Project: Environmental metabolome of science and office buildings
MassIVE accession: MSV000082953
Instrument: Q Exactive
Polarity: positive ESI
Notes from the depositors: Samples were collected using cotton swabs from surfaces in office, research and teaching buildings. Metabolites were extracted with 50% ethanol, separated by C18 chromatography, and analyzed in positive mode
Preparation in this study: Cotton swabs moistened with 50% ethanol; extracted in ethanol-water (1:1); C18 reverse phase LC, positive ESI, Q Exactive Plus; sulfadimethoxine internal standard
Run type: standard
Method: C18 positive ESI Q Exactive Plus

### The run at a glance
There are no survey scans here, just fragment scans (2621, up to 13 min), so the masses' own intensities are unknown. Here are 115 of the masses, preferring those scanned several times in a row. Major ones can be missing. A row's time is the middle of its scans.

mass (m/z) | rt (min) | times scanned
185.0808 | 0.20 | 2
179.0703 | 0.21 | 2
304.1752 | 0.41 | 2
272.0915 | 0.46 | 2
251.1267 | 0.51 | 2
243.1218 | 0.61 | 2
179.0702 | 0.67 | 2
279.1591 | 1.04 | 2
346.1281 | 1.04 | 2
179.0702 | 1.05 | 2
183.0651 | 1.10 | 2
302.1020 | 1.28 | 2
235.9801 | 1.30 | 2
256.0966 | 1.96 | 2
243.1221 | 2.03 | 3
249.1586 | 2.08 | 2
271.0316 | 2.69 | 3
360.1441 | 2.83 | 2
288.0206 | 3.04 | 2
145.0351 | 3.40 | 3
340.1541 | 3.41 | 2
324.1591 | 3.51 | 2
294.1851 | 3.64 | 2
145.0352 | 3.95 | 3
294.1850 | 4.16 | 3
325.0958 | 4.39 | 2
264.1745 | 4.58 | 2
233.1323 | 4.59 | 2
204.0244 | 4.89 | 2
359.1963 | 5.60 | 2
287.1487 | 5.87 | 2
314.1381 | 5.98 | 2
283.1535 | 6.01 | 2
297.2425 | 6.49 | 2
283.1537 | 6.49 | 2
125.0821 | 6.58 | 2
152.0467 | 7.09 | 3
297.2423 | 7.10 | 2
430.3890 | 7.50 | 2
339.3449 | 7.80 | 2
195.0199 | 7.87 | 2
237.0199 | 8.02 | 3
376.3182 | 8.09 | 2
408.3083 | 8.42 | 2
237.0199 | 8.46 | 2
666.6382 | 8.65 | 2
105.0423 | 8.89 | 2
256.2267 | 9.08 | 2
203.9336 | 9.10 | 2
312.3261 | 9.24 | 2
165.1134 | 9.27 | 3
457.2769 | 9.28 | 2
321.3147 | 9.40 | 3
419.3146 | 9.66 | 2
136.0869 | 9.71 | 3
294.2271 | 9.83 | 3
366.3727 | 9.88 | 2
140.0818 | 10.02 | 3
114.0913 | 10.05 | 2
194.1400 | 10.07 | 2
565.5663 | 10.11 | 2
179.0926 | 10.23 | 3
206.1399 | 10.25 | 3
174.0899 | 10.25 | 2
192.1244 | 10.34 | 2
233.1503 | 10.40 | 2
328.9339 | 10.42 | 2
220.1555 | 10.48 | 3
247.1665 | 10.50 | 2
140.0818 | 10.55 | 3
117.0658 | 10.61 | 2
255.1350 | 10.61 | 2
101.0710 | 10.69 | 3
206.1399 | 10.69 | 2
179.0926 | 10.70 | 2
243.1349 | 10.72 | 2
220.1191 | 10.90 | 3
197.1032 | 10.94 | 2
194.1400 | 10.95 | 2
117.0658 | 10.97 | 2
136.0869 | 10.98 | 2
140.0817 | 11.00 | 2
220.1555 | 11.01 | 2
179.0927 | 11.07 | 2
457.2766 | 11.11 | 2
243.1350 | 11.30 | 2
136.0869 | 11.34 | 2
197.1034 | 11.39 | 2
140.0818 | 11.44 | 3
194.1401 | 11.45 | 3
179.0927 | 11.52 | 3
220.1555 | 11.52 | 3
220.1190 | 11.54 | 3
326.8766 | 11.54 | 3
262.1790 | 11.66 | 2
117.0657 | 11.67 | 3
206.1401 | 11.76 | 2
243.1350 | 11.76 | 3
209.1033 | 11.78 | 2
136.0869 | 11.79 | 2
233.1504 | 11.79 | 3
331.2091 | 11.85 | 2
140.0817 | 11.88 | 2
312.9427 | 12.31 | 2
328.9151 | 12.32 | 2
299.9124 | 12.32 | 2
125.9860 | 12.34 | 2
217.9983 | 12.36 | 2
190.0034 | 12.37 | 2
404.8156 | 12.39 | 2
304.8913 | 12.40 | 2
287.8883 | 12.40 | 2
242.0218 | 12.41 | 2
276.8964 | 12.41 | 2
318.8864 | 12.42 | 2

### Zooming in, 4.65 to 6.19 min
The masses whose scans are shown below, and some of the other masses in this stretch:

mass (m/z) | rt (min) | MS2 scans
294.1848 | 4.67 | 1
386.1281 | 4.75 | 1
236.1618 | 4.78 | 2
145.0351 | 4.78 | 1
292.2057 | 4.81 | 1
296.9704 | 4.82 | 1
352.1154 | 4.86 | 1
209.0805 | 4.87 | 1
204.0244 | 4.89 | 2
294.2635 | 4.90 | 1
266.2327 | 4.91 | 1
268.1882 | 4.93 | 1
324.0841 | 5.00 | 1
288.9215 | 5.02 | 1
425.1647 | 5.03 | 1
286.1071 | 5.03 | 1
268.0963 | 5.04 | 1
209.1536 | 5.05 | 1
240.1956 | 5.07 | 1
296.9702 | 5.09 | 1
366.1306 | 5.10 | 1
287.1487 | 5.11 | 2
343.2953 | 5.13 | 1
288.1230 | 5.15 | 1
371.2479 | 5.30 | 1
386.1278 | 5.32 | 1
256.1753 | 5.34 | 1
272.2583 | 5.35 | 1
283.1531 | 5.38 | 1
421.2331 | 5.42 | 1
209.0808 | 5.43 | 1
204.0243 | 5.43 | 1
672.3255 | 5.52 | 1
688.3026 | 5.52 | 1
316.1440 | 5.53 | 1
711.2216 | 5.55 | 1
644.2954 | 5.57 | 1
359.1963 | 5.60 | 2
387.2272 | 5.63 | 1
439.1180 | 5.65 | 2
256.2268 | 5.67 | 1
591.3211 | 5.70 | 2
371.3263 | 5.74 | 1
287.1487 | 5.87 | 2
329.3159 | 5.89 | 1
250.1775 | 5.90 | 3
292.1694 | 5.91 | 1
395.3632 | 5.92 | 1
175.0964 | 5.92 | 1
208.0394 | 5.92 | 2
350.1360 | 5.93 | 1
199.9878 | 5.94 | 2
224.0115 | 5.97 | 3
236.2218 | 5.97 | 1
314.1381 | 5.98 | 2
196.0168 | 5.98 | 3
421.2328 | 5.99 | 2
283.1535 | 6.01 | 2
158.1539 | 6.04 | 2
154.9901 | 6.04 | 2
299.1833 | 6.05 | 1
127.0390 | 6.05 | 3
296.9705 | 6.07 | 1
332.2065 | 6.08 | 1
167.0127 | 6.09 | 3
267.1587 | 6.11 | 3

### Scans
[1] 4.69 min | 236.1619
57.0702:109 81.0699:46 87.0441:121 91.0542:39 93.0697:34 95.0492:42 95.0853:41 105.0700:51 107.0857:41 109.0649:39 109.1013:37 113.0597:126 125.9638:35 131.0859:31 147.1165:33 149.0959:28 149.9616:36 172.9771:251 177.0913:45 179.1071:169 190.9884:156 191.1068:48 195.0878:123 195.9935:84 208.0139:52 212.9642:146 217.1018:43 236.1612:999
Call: Ion formula C12H23NNaO2+; adduct and structure open. Another ion of the same compound would help confirm this.

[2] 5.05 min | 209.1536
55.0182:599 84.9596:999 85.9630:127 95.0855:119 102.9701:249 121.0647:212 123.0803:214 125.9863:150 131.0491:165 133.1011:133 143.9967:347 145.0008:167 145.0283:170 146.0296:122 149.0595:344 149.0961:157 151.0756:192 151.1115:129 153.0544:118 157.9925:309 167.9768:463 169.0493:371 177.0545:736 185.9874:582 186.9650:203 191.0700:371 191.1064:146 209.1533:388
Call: Likely formula C13H20O2 ([M+H]+, ion C13H21O2+). Much of the strong signal is not assigned to this ion.

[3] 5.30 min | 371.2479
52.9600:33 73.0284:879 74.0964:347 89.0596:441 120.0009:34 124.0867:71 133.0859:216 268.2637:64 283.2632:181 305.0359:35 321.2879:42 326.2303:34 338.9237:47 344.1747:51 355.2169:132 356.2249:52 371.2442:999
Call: Small ions: 133.0859 C6H13O3+, 124.0867 C6H10N3+, 89.0596 C4H9O2+, 74.0964 C4H12N+, 73.0284 C3H5O2+. Often a marker: 133.0859 (polyethylene glycol unit), 89.0596 (polyethylene glycol unit); isomers are possible.

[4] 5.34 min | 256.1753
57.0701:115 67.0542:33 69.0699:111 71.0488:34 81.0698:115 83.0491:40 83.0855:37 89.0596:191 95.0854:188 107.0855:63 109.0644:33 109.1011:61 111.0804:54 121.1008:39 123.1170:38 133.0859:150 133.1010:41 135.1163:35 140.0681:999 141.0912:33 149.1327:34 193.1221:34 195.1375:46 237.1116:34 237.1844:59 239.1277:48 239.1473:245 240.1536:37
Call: Likely formula C10H22O6 ([M+NH4]+, ion C10H26NO6+).

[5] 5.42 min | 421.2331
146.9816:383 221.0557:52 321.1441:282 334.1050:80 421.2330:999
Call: Likely Tri(butoxyethyl)phosphate, CCCCOCCOP(=O)(OCCOCCCC)OCCOCCCC or a close isomer (C18H39O7P, [M+Na]+). Class: Organic phosphoric acids and derivatives.
Structure candidates for C18H39O7P [M+Na]+, most likely first:
  Tri(butoxyethyl)phosphate, CCCCOCCOP(=O)(OCCOCCCC)OCCOCCCC 0.45
  tris[2-(2-methylpropoxy)ethyl] phosphate, CC(C)COCCOP(=O)(OCCOCC(C)C)OCCOCC(C)C 0.04
  something else 0.51
Peak formulas, by exact mass:
  146.9816 C2H5NaO4P+
  221.0557 C6H15NaO5P+
  321.1441 C12H27NaO6P+ (loss of C6H12O)
  421.2330 precursor

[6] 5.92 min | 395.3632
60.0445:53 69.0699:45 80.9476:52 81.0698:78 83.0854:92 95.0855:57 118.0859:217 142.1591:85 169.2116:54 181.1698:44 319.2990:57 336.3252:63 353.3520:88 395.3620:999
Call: Ion formula probably C24H47N2O2+.
Peak formulas, by exact mass:
  60.0445 C2H6NO+
  69.0699 C5H9+
  81.0698 C6H9+
  83.0854 C6H11+
  95.0855 C7H11+
  118.0859 C5H12NO2+
  142.1591 C9H20N+
  181.1698 C11H21N2+
  319.2990 C22H39O+ (loss of C2H8N2O)
  336.3252 C22H42NO+ (loss of C2H5NO)
  353.3520 C22H45N2O+ (loss of C2H2O)
  395.3620 precursor

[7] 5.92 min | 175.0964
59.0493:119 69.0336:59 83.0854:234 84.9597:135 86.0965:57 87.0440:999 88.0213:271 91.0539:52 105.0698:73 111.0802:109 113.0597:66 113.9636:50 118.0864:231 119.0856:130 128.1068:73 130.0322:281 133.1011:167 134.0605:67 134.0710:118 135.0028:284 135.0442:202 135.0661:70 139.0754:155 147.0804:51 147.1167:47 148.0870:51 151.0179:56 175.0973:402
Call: Likely formula C8H14O4 ([M+H]+, ion C8H15O4+).

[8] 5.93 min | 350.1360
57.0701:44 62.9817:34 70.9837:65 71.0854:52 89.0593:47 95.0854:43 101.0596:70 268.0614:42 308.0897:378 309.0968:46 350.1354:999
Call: Ion formula probably C19H21NNaO4+.
Peak formulas, by exact mass:
  57.0701 C4H9+
  71.0854 C5H11+
  95.0854 C7H11+
  101.0596 C5H9O2+
  308.0897 C16H15NNaO4+ (loss of C3H6)
  309.0968 C16H16NNaO4+•
  350.1354 precursor

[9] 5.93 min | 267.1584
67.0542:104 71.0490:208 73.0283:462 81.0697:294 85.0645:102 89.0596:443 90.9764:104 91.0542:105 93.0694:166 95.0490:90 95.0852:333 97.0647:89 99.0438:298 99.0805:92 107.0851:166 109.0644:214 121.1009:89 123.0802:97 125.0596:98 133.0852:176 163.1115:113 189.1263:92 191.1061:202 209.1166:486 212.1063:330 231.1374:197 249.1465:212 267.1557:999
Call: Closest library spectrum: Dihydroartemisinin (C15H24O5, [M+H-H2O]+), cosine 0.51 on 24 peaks; too weak to name it. Ranked ion formulas (unconfirmed): C15H23O4+ 0.88. If C15H23O4+: assigned ions: 231.1374 C15H19O2+, 209.1166 C12H17O3+, 191.1061 C12H15O2+, 189.1263 C13H17O+, 163.1115 C11H15O+, 125.0596 C7H9O2+, 123.0802 C8H11O+, 121.1009 C9H13+, 109.0644 C7H9O+, 107.0851 C8H11+, 99.0805 C6H11O+, 99.0438 C5H7O2+, 97.0647 C6H9O+, 95.0852 C7H11+, 95.0490 C6H7O+, 93.0694 C7H9+, 91.0542 C7H7+, 85.0645 C5H9O+, 81.0697 C6H9+, 73.0283 C3H5O2+, 71.0490 C4H7O+, 67.0542 C5H7+. Precursor loses 2 H2O to 231.1374, C6H10O4 to 121.1009.

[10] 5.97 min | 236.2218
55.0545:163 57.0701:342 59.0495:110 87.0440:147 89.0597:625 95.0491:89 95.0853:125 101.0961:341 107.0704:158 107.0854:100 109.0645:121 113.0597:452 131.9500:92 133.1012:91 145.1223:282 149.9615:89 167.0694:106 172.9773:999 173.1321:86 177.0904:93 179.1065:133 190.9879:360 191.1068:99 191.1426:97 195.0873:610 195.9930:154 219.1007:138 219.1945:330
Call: Ion formula C12H30NO3+; adduct and structure open. This scan alone may not settle the call.

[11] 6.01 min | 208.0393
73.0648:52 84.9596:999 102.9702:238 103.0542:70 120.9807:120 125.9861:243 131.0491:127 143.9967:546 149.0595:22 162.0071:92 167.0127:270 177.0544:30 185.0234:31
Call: Reads as calcium adduct ion (CaC7H10N3O2+).

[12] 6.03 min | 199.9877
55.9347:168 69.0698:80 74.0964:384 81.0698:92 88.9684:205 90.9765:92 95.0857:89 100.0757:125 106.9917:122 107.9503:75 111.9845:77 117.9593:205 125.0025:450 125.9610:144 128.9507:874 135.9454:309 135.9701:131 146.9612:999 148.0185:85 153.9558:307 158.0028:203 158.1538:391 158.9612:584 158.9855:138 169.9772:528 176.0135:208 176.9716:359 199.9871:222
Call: Reads as iron adduct ion (FeC5H8N2O3+).

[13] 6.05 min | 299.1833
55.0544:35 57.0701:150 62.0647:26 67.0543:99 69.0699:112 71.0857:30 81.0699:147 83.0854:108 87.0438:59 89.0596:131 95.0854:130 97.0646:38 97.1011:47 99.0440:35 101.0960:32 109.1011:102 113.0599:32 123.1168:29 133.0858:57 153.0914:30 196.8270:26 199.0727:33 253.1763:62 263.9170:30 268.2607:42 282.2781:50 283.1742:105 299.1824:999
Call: Ion formula probably C14H28NaO5+. Another ion of the same compound would help confirm this.
Peak formulas, by exact mass:
  55.0544 C4H7+
  57.0701 C4H9+
  67.0543 C5H7+
  69.0699 C5H9+
  71.0857 C5H11+
  81.0699 C6H9+
  83.0854 C6H11+
  87.0438 C4H7O2+
  89.0596 C4H9O2+
  95.0854 C7H11+
  97.0646 C6H9O+
  97.1011 C7H13+
  99.0440 C5H7O2+
  101.0960 C6H13O+ (loss of C8H15NaO4)
  109.1011 C8H13+
  113.0599 C6H9O2+
  123.1168 C9H15+
  133.0858 C6H13O3+ (loss of C8H15NaO2)
  153.0914 C9H13O2+
  253.1763 C13H26NaO3+ (loss of CH2O2)
  299.1824 precursor

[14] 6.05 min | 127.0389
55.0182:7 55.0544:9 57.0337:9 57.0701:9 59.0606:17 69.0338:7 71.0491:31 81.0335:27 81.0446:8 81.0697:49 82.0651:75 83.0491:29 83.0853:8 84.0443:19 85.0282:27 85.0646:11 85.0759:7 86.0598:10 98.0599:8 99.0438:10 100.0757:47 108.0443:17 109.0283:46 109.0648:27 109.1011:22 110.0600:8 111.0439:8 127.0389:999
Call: Ion formula C6H7O3+; adduct and structure open.

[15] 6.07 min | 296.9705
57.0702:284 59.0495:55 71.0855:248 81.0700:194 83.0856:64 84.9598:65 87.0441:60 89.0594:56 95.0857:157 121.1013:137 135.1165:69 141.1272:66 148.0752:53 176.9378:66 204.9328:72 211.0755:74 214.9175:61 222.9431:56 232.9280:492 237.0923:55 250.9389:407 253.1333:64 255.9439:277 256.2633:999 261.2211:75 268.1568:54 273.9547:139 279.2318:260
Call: Likely inorganic or metal-containing ion. This scan alone may not settle the call.

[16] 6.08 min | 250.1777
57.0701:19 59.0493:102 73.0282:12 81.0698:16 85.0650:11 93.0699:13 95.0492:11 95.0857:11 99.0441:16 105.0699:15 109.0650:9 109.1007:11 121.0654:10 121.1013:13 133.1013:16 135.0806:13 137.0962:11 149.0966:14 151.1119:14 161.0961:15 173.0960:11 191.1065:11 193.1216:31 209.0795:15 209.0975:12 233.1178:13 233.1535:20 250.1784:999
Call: [M+Na]+ of C13H25NO2; a weak lead is 13-aminotridec-8-enoic acid, NCCCCC=CCCCCCCC(=O)O or something close to it. Class: Fatty Acyls. Another ion of the same compound would help confirm this.
Peak formulas, by exact mass:
  57.0701 C4H9+ (loss of C9H16NNaO2)
  59.0493 C3H7O+ (loss of C10H18NNaO)
  73.0282 C3H5O2+ (loss of C10H20NNa)
  81.0698 C6H9+ (loss of C7H16NNaO2)
  85.0650 C5H9O+ (loss of C8H16NNaO)
  93.0699 C7H9+
  95.0492 C6H7O+
  95.0857 C7H11+ (loss of C6H14NNaO2)
  99.0441 C5H7O2+ (loss of C8H18NNa)
  105.0699 C8H9+
  109.0650 C7H9O+
  109.1007 C8H13+ (loss of C5H12NNaO2)
  121.0654 C8H9O+
  121.1013 C9H13+
  133.1013 C10H13+
  135.0806 C9H11O+
  137.0962 C9H13O+
  149.0966 C10H13O+
  151.1119 C10H15O+
  250.1784 precursor

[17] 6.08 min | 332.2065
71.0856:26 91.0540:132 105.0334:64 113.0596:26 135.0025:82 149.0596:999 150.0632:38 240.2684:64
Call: Ion formula probably C16H30NO6+. The call may need more than this one scan.
Peak formulas, by exact mass:
  91.0540 C7H7+
  105.0334 C7H5O+
  149.0596 C9H9O2+

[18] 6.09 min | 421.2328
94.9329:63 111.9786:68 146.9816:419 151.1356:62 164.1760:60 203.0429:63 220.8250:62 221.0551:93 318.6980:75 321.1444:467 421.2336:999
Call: [M+Na]+ of C18H39O7P; best candidate, uncertain: Tri(butoxyethyl)phosphate, CCCCOCCOP(=O)(OCCOCCCC)OCCOCCCC. Class: Organic phosphoric acids and derivatives.
Structure candidates for C18H39O7P [M+Na]+, most likely first:
  Tri(butoxyethyl)phosphate, CCCCOCCOP(=O)(OCCOCCCC)OCCOCCCC 0.67
  something else 0.33
Peak formulas, by exact mass:
  146.9816 C2H5NaO4P+
  221.0551 C6H15NaO5P+
  321.1444 C12H27NaO6P+ (loss of C6H12O)
  421.2336 precursor

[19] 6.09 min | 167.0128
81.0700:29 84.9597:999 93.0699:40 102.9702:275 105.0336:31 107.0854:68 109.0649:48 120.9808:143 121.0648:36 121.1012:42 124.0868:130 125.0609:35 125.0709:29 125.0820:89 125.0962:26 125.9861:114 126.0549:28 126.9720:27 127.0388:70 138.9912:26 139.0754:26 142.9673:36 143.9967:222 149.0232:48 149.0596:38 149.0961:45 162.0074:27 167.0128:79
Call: Likely inorganic or metal-containing ion.

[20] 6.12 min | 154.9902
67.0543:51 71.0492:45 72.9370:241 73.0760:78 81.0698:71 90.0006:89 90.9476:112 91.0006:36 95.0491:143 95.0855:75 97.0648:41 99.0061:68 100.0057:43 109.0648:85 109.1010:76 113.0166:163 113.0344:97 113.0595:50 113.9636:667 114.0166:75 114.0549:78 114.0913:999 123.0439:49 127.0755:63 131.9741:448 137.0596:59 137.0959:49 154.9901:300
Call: Reads as iron adduct ion (FeC4H7N2O+). This scan alone may not settle the call.

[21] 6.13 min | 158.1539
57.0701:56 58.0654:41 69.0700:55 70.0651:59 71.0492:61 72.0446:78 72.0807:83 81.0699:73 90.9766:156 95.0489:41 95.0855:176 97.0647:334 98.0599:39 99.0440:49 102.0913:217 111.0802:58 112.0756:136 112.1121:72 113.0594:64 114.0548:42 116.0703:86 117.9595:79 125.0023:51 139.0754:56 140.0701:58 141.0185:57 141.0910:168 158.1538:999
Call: Likely formula C9H19NO ([M+H]+, ion C9H20NO+).

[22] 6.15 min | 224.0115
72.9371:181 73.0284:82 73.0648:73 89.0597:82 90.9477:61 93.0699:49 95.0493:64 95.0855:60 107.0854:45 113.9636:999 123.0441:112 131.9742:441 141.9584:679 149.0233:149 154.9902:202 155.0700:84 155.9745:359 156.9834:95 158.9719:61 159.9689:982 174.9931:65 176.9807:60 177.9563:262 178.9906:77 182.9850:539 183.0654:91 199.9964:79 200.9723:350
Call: Reads as iron adduct ion (FeC7H10N3O2+).

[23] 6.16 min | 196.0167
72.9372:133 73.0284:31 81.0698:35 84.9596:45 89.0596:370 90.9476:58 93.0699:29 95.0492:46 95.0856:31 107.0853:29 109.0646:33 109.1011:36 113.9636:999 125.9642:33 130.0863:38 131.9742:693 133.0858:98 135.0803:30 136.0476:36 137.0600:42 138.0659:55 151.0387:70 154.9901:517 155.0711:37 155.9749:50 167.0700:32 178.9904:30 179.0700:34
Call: Reads as iron adduct ion (FeC6H10N3O+).

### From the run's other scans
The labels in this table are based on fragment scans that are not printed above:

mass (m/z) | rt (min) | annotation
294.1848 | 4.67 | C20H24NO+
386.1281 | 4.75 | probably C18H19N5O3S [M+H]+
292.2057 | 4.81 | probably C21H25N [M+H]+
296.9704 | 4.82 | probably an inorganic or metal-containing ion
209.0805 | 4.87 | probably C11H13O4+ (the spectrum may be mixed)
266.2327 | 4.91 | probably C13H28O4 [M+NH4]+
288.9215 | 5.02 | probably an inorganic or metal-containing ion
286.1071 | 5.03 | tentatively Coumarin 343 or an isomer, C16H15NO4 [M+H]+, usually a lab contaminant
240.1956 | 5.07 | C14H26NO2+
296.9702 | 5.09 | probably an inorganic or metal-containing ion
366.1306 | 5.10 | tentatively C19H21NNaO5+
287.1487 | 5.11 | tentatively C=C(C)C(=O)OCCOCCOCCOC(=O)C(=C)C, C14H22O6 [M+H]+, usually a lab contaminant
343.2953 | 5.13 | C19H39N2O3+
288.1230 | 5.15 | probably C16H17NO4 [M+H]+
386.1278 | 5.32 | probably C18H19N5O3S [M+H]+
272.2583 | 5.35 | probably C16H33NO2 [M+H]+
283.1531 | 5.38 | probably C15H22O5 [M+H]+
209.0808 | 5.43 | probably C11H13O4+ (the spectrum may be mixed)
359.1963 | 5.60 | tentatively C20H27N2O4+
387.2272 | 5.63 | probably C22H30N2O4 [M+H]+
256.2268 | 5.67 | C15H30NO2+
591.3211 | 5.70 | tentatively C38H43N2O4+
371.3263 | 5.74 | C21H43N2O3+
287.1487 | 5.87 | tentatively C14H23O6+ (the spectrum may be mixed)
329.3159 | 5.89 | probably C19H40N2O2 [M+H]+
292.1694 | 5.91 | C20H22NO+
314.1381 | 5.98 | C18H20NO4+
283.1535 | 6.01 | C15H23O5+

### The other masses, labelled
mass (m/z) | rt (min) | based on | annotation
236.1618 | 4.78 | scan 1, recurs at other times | probably C12H23NNaO2+ (perhaps background, or a peak's tail)
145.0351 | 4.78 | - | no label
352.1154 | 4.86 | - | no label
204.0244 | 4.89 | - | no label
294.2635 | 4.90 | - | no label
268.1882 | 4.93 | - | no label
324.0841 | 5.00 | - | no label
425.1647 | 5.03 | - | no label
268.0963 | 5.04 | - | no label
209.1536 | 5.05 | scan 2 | probably C13H20O2 [M+H]+ (the spectrum may be mixed)
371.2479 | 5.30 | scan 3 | no label
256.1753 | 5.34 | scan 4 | probably C10H22O6 [M+NH4]+
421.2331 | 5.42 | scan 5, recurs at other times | likely Tri(butoxyethyl)phosphate or an isomer, C18H39O7P [M+Na]+, usually a lab contaminant (perhaps background, or a peak's tail)
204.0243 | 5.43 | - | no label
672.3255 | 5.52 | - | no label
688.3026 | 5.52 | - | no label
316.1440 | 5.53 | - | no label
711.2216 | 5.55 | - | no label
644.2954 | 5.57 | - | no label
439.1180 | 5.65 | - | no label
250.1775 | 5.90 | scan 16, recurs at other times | tentatively 13-aminotridec-8-enoic acid or an isomer, C13H25NO2 [M+Na]+ (perhaps background, or a peak's tail)
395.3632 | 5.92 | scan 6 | tentatively C24H47N2O2+
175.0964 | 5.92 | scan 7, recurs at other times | probably C8H14O4 [M+H]+ (perhaps background, or a peak's tail)
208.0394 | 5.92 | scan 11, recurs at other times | probably a calcium adduct ion (perhaps background, or a peak's tail)
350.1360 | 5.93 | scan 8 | tentatively C19H21NNaO4+
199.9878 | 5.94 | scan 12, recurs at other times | probably an iron adduct ion (perhaps background, or a peak's tail)
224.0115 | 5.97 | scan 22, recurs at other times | probably an iron adduct ion (perhaps background, or a peak's tail)
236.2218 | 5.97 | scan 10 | probably C12H30NO3+
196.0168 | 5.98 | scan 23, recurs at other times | probably an iron adduct ion (perhaps background, or a peak's tail)
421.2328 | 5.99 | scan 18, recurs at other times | tentatively Tri(butoxyethyl)phosphate, C18H39O7P [M+Na]+, usually a lab contaminant (perhaps background, or a peak's tail)
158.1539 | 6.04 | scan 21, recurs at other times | probably C9H19NO [M+H]+ (perhaps background, or a peak's tail)
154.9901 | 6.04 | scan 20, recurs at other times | probably an iron adduct ion (perhaps background, or a peak's tail)
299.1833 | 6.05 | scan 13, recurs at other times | tentatively C14H28NaO5+ (perhaps background, or a peak's tail)
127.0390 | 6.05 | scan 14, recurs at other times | probably C6H7O3+ (perhaps background, or a peak's tail)
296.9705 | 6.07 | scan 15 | probably an inorganic or metal-containing ion
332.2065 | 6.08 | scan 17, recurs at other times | tentatively C16H30NO6+ (perhaps background, or a peak's tail)
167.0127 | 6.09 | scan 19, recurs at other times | probably an inorganic or metal-containing ion (perhaps background, or a peak's tail)
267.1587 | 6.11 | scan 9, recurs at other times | no label (perhaps background, or a peak's tail)